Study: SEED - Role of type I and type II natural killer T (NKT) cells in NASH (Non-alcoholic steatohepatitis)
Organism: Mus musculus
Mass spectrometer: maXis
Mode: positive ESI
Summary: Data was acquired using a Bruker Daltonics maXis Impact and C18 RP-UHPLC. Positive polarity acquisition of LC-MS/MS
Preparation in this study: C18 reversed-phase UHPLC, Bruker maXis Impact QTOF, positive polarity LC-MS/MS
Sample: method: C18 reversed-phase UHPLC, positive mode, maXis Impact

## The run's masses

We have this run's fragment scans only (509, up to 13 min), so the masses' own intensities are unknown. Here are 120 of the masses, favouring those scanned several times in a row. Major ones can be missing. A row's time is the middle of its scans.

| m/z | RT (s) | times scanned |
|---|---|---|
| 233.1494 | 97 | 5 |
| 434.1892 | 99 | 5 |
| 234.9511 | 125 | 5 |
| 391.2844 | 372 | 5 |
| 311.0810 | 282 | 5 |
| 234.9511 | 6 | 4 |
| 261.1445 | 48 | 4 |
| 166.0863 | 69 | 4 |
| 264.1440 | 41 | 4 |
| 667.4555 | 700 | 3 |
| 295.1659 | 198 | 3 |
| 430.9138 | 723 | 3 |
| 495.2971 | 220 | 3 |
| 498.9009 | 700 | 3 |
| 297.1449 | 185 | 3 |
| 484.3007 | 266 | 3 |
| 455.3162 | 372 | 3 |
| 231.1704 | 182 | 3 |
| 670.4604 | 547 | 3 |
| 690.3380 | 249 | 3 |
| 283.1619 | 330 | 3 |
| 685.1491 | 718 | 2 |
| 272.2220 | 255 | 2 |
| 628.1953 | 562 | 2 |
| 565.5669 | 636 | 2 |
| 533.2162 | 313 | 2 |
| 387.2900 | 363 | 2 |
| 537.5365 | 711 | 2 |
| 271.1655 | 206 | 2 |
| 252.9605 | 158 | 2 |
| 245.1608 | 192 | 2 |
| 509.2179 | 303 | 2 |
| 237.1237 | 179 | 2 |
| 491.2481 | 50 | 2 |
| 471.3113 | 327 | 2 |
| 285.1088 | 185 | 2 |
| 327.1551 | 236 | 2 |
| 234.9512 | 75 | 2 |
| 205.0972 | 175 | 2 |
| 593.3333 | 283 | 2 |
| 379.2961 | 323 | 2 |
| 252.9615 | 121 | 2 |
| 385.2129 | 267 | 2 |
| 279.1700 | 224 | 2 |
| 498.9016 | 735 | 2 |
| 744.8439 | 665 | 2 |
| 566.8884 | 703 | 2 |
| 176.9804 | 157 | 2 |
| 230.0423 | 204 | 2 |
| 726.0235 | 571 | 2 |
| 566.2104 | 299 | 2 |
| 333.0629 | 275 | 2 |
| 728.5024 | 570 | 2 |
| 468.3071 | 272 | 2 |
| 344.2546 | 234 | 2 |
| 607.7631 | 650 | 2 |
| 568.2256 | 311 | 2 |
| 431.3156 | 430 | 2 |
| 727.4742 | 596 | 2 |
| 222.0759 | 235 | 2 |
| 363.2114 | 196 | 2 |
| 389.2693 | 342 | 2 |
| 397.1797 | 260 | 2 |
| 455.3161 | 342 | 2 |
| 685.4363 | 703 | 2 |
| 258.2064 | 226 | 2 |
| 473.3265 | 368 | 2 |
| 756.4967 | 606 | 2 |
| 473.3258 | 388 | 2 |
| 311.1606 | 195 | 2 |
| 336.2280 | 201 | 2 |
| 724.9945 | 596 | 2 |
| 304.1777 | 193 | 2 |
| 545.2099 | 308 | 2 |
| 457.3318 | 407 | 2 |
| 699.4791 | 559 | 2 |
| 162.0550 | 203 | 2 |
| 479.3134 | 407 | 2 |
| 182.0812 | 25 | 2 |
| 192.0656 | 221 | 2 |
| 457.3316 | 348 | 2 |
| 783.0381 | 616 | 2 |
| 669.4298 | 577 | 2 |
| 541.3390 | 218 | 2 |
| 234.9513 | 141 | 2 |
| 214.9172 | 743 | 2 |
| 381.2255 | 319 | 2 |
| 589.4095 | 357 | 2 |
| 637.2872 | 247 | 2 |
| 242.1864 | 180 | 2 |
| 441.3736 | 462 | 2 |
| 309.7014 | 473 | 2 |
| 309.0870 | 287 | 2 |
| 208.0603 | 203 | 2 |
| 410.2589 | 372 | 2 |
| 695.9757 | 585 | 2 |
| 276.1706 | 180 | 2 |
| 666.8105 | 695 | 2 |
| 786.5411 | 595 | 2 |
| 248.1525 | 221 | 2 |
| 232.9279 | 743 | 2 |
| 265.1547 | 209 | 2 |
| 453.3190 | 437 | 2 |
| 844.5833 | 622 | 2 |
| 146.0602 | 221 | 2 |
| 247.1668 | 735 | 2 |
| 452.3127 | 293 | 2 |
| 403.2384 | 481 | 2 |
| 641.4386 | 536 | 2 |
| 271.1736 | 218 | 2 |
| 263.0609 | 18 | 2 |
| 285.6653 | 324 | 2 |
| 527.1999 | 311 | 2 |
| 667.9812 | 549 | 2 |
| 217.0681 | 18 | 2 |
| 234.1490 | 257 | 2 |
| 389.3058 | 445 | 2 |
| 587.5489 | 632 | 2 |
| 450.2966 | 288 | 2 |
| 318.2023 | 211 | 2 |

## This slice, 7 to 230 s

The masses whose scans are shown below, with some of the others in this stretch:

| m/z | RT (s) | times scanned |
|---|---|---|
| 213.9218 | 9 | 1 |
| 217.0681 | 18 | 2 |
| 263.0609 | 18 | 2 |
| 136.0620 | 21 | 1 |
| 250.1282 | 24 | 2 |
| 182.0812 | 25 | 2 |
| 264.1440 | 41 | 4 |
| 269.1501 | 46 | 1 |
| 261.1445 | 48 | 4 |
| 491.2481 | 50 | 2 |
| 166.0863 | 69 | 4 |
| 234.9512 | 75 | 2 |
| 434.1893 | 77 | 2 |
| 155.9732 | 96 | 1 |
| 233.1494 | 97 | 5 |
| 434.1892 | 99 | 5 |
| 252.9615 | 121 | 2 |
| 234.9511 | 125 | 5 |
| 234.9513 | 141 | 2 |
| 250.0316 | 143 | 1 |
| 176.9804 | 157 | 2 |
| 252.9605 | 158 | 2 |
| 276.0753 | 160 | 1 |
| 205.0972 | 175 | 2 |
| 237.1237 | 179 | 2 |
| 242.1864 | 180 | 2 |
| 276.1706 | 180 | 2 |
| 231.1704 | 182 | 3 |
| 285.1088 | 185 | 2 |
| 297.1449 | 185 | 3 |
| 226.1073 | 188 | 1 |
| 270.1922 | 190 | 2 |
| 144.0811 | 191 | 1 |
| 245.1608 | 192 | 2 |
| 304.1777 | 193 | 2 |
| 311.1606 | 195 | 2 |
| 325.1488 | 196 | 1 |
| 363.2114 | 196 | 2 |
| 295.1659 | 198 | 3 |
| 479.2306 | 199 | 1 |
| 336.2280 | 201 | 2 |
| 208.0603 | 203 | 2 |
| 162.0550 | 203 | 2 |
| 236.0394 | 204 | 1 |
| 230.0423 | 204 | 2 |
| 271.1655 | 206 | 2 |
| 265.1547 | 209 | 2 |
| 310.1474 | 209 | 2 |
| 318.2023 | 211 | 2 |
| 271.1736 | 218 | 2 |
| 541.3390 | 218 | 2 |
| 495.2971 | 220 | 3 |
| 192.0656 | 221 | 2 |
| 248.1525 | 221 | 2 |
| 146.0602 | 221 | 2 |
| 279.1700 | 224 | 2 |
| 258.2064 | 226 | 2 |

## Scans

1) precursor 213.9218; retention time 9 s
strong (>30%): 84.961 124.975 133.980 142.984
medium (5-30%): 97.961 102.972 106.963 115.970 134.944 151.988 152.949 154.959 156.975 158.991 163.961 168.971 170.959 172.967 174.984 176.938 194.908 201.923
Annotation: Likely inorganic or metal-containing ion.

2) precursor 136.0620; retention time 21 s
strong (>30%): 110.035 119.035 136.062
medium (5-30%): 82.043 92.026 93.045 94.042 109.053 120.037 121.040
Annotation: Best ion formula, uncertain: C5H6N5+. The call may need more than this one scan.
Fragment ions:
- 119.035 C5H3N4+ loss of NH3
- 136.062 C5H6N5+ (precursor)

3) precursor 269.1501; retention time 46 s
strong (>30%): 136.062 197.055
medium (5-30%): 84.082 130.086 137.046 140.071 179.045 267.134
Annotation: Low-mass fragments fit 140.071 C7H10NO2+, 136.062 C5H6N5+, 130.086 C6H12NO2+. Commonly read as 136.062 (protonated adenine), though other structures fit.

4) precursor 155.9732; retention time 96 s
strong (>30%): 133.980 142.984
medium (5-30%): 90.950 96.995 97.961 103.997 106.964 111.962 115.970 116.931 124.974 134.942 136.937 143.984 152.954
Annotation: Likely inorganic or metal-containing ion.

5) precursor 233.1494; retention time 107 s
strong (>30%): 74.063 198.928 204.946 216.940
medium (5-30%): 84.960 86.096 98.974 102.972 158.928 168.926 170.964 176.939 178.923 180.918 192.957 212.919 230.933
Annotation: Best ion formula, uncertain: C10H21N2O4+. Some main peaks are unassigned, so the spectrum may be mixed.

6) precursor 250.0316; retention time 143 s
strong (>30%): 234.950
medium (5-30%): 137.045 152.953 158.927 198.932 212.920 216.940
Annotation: Likely inorganic or metal-containing ion.

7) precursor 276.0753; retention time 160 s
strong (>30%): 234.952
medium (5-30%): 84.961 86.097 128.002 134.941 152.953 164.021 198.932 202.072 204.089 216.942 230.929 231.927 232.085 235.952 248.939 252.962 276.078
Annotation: Likely metal adduct ion.

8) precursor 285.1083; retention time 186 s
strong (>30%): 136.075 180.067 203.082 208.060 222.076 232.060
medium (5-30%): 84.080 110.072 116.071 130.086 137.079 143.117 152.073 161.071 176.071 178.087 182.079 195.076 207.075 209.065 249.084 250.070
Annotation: Mass differences fit H2O + NH3 to 250.070. Low-mass fragments fit 116.071 C5H10NO2+, 84.080 C5H10N+. Commonly read as 84.080 (lysine or pipecolate immonium), though other structures fit.

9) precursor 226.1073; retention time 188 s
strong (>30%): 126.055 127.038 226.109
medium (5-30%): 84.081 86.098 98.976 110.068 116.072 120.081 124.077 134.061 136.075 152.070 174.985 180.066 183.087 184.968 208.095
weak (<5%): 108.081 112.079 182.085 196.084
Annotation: Best ion formula, uncertain: C11H16NO4+.
Fragment ions:
- 84.081 C5H10N+
- 108.081 C7H10N+
- 116.072 C5H10NO2+
- 120.081 C8H10N+
- 126.055 C6H8NO2+
- 127.038 C6H7O3+ loss of C5H9NO
- 134.061 C8H8NO+ loss of C3H8O3
- 136.075 C8H10NO+ loss of C3H6O3
- 152.070 C8H10NO2+ loss of C3H6O2
- 180.066 C9H10NO3+ loss of C2H6O
- 226.109 C11H16NO4+ (precursor)

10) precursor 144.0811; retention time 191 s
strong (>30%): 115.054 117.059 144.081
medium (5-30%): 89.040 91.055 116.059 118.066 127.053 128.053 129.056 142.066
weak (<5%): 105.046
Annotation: Best ion formula, uncertain: C10H10N+. This scan alone may not settle the call.

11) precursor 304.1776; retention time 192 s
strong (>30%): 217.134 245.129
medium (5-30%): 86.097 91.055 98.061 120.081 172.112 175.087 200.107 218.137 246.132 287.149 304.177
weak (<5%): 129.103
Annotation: [M+H]+ of C15H21N5O2; probably N=C(N)NCCCC1NC(=O)C(Cc2ccccc2)NC1=O or a near isomer. Likely class: Carboxylic acids and derivatives.
Fragment ions:
- 86.097 C5H12N+
- 91.055 C7H7+
- 98.061 C5H8NO+
- 120.081 C8H10N+
- 129.103 C6H13N2O+
- 172.112 C12H14N+
- 175.087 C10H11N2O+
- 200.107 C13H14NO+
- 217.134 C13H17N2O+ loss of C2H5N3O
- 245.129 C14H17N2O2+ loss of CH5N3
- 304.177 C15H22N5O2+ (precursor)

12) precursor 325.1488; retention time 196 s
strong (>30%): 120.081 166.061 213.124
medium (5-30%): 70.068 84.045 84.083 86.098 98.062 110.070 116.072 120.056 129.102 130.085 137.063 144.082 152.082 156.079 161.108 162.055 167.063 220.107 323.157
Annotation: Low-mass fragments fit 161.108 C10H13N2+, 152.082 C7H10N3O+, 120.081 C8H10N+, 120.056 C6H6N3+, 84.045 C4H6NO+. Commonly read as 120.081 (phenylalanine immonium), though other structures fit.

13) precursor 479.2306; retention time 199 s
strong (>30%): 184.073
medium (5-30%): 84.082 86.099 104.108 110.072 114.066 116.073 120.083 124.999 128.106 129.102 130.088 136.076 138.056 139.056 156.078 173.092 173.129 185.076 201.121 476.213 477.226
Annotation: Low-mass fragments fit 173.129 C8H17N2O2+, 173.092 C7H13N2O3+, 136.076 C8H10NO+, 129.102 C6H13N2O+. Commonly read as 136.076 (tyrosine immonium), though other structures fit.

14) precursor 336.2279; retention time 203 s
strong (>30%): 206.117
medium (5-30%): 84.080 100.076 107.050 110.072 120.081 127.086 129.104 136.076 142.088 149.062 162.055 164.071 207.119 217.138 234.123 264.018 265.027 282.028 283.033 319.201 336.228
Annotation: Ion C18H30N3O3+, likely [M+H]+ of C18H29N3O3; structure open. This scan alone may not settle the call.
Structure candidates for C18H29N3O3 [M+H]+, most likely first:
- CC(=O)NCCCCNCCCNC(=O)CCc1ccc(O)cc1 (in silico) 18%
- other 82%
Fragment ions:
- 84.080 C5H10N+
- 100.076 C5H10NO+
- 107.050 C7H7O+
- 120.081 C8H10N+
- 127.086 C6H11N2O+
- 136.076 C8H10NO+
- 162.055 C9H8NO2+
- 164.071 C9H10NO2+
- 206.117 C12H16NO2+
- 234.123 C12H16N3O2+
- 319.201 C18H27N2O3+ loss of NH3
- 336.228 C18H30N3O3+ (precursor)

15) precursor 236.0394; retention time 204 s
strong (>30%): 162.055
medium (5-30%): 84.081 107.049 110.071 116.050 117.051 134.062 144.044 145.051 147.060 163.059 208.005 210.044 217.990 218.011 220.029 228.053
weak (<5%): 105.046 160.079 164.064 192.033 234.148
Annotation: Low-mass fragments fit 116.050 C8H6N+, 107.049 C7H7O+.

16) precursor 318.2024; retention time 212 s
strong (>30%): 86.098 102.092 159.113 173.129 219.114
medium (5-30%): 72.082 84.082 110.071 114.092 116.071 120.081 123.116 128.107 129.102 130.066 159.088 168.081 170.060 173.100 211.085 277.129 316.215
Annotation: Best ion formula, uncertain: C14H28N3O5+. This ion alone may not settle the call.
Fragment ions:
- 72.082 C4H10N+
- 84.082 C5H10N+
- 102.092 C5H12NO+
- 110.071 C5H8N3+
- 114.092 C6H12NO+
- 116.071 C5H10NO2+
- 120.081 C8H10N+
- 128.107 C7H14NO+
- 129.102 C6H13N2O+
- 130.066 C9H8N+
- 159.113 C7H15N2O2+
- 168.081 C12H10N+
- 170.060 C11H8NO+
- 173.129 C8H17N2O2+
- 219.114 C12H15N2O2+

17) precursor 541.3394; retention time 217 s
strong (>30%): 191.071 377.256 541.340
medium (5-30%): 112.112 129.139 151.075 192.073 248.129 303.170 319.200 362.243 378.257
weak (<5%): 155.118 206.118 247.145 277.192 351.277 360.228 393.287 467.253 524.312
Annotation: Ion C30H45N4O5+, likely [M+H]+ of C30H44N4O5; structure open.
Fragment ions:
- 112.112 C7H14N+
- 129.139 C7H17N2+
- 151.075 C9H11O2+
- 155.118 C8H15N2O+
- 191.071 C11H11O3+
- 206.118 C12H16NO2+
- 247.145 C14H19N2O2+
- 248.129 C14H18NO3+
- 277.192 C16H25N2O2+
- 303.170 C17H23N2O3+
- 351.277 C19H35N4O2+
- 360.228 C20H30N3O3+
- 377.256 C20H33N4O3+
- 393.287 C21H37N4O3+
- 467.253 C27H35N2O5+ loss of C3H10N2
- 524.312 C30H42N3O5+ loss of NH3
- 541.340 C30H45N4O5+ (precursor)

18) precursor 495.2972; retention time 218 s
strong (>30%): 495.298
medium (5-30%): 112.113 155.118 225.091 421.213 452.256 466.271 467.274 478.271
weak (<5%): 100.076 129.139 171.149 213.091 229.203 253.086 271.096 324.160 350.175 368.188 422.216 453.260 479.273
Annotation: Ion C28H39N4O4+, likely [M+H]+ of C28H38N4O4; structure open. Likely class: Macrolactams.
Structure candidates for C28H38N4O4 [M+H]+, most likely first:
- O=C1CC2NCCCNCCCCN(CCCN1)C(=O)CCc1ccc(O)c(c1)Oc1ccc2cc1 (in silico) 17%
- other 83%
Fragment ions:
- 100.076 C5H10NO+
- 112.113 C7H14N+
- 129.139 C7H17N2+
- 155.118 C8H15N2O+
- 171.149 C9H19N2O+
- 213.091 C14H13O2+
- 225.091 C15H13O2+
- 229.203 C11H25N4O+
- 253.086 C16H13O3+
- 271.096 C16H15O4+
- 324.160 C20H22NO3+
- 350.175 C22H24NO3+
- 421.213 C25H29N2O4+ loss of C3H10N2
- 452.256 C26H34N3O4+ loss of C2H5N
- 466.271 C27H36N3O4+ loss of CH3N
- 478.271 C28H36N3O4+ loss of NH3
- 495.298 C28H39N4O4+ (precursor)

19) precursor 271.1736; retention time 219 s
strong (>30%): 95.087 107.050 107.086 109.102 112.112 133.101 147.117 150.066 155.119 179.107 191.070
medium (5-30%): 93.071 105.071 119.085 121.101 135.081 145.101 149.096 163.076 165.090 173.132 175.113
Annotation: Low-mass fragments fit 121.101 C9H13+, 112.112 C7H14N+, 109.102 C8H13+, 107.086 C8H11+.

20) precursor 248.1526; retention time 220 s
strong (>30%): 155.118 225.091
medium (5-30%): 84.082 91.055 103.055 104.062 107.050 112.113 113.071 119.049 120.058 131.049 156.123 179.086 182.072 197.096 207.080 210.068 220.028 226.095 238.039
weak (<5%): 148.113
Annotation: Low-mass fragments fit 155.118 C8H15N2O+, 113.071 C5H9N2O+, 112.113 C7H14N+.

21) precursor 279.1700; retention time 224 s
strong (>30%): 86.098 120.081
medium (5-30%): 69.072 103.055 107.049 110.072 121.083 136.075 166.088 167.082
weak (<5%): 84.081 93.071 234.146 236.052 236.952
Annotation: [M+H]+ of C15H22N2O3; a weak lead is 2-[[(2S)-2-amino-3-phenylpropanoyl]amino]hexanoic acid, CCCCC(NC(=O)C(N)Cc1ccccc1)C(=O)O or something close to it. Likely class: Carboxylic acids and derivatives. This scan alone may not settle the call.
Fragment ions:
- 84.081 C5H10N+
- 103.055 C8H7+
- 107.049 C7H7O+
- 120.081 C8H10N+
- 136.075 C8H10NO+
- 167.082 C8H11N2O2+

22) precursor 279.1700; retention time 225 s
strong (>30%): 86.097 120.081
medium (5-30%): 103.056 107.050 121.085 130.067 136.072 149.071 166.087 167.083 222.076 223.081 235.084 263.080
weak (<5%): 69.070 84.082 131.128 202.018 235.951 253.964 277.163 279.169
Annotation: [M+H]+ of C15H22N2O3; a weak lead is 2-[[(2S)-2-amino-3-phenylpropanoyl]amino]hexanoic acid, CCCCC(NC(=O)C(N)Cc1ccccc1)C(=O)O or something close to it. Likely class: Carboxylic acids and derivatives. This scan alone may not settle the call.
Fragment ions:
- 69.070 C5H9+
- 86.097 C5H12N+
- 107.050 C7H7O+
- 120.081 C8H10N+
- 149.071 C8H9N2O+
- 166.087 C9H12NO2+
- 167.083 C8H11N2O2+

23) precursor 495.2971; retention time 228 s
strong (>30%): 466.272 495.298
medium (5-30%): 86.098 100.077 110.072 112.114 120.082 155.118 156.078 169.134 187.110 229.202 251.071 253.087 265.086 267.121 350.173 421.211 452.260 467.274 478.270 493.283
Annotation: Ion C28H39N4O4+, likely [M+H]+ of C28H38N4O4; structure open. This scan alone may not settle the call.
Structure candidates for C28H38N4O4 [M+H]+, most likely first:
- O=C1CC2NCCCNCCCCN(CCCN1)C(=O)CCc1ccc(O)c(c1)Oc1ccc2cc1 (in silico) 10%
- other 90%
Fragment ions:
- 110.072 C5H8N3+
- 120.082 C8H10N+
- 155.118 C8H15N2O+
- 156.078 C6H10N3O2+
- 169.134 C9H17N2O+
- 187.110 C11H13N3+•
- 229.202 C11H25N4O+
- 251.071 C16H11O3+
- 253.087 C16H13O3+
- 265.086 C17H13O3+
- 350.173 C20H22N4O2+•
- 421.211 C25H29N2O4+ loss of C3H10N2
- 466.272 C27H36N3O4+ loss of CH3N
- 478.270 C28H36N3O4+ loss of NH3
- 495.298 C28H39N4O4+ (precursor)

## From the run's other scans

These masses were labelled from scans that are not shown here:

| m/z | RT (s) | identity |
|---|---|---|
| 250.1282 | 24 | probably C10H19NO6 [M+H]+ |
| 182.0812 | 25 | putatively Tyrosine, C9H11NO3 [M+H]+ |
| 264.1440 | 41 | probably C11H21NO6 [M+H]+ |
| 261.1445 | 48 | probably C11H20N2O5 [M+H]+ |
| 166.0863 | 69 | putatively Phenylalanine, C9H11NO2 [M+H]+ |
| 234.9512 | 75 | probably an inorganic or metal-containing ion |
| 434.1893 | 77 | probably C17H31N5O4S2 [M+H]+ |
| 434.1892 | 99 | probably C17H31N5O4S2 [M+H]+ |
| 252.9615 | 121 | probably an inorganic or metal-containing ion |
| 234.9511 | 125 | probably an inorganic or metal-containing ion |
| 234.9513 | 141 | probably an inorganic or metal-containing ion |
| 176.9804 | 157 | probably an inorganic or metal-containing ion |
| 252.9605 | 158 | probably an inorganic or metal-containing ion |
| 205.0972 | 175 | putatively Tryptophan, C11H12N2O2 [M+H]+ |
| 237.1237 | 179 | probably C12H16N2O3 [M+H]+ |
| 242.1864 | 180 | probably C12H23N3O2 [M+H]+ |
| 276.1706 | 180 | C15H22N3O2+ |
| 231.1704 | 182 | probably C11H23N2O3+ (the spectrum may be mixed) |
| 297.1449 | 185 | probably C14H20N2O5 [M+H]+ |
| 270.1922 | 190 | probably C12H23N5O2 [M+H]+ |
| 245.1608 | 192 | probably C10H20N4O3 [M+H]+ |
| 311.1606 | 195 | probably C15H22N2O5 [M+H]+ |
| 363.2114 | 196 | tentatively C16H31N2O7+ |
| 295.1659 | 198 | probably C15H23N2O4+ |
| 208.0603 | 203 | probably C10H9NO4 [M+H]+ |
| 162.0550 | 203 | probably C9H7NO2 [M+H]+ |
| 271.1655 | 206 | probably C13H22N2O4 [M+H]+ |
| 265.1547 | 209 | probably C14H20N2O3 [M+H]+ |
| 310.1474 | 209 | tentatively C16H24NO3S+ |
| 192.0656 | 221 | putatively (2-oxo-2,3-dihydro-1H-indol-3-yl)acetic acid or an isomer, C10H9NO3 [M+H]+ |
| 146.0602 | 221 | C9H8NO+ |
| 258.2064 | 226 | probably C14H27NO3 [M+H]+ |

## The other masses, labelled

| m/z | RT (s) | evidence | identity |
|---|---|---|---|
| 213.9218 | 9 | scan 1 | probably an inorganic or metal-containing ion |
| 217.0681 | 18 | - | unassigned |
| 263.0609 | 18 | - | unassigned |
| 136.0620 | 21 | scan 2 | tentatively C5H6N5+ |
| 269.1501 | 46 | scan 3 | unassigned |
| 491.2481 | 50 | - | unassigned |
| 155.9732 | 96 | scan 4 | probably an inorganic or metal-containing ion |
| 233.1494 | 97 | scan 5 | tentatively C10H21N2O4+ (the spectrum may be mixed) |
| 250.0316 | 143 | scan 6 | probably an inorganic or metal-containing ion |
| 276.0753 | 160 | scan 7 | probably a metal adduct ion |
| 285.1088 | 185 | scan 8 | unassigned |
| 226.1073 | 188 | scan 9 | tentatively C11H16NO4+ |
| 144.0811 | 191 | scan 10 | tentatively C10H10N+ |
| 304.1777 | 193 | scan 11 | likely N=C(N)NCCCC1NC(=O)C(Cc2ccccc2)NC1=O or an isomer, C15H21N5O2 [M+H]+ |
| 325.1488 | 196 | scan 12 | unassigned |
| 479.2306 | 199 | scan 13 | unassigned |
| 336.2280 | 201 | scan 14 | probably C18H29N3O3 [M+H]+ |
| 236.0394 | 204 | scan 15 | unassigned |
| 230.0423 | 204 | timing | probably [M+Na]+ of the molecule that gives 208.0603 (C10H9NO4) |
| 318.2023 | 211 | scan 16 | tentatively C14H28N3O5+ |
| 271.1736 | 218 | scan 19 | unassigned |
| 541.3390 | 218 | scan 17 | probably C30H44N4O5 [M+H]+ |
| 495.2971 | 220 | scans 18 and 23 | probably C28H38N4O4 [M+H]+ |
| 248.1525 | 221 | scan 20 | unassigned |
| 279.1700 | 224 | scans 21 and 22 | tentatively 2-[[(2S)-2-amino-3-phenylpropanoyl]amino]hexanoic acid or an isomer, C15H22N2O3 [M+H]+ |

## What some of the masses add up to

- At 203 s, 2 masses probably come from one molecule, C10H9NO4: 208.0603 [M+H]+ and 230.0423 [M+Na]+.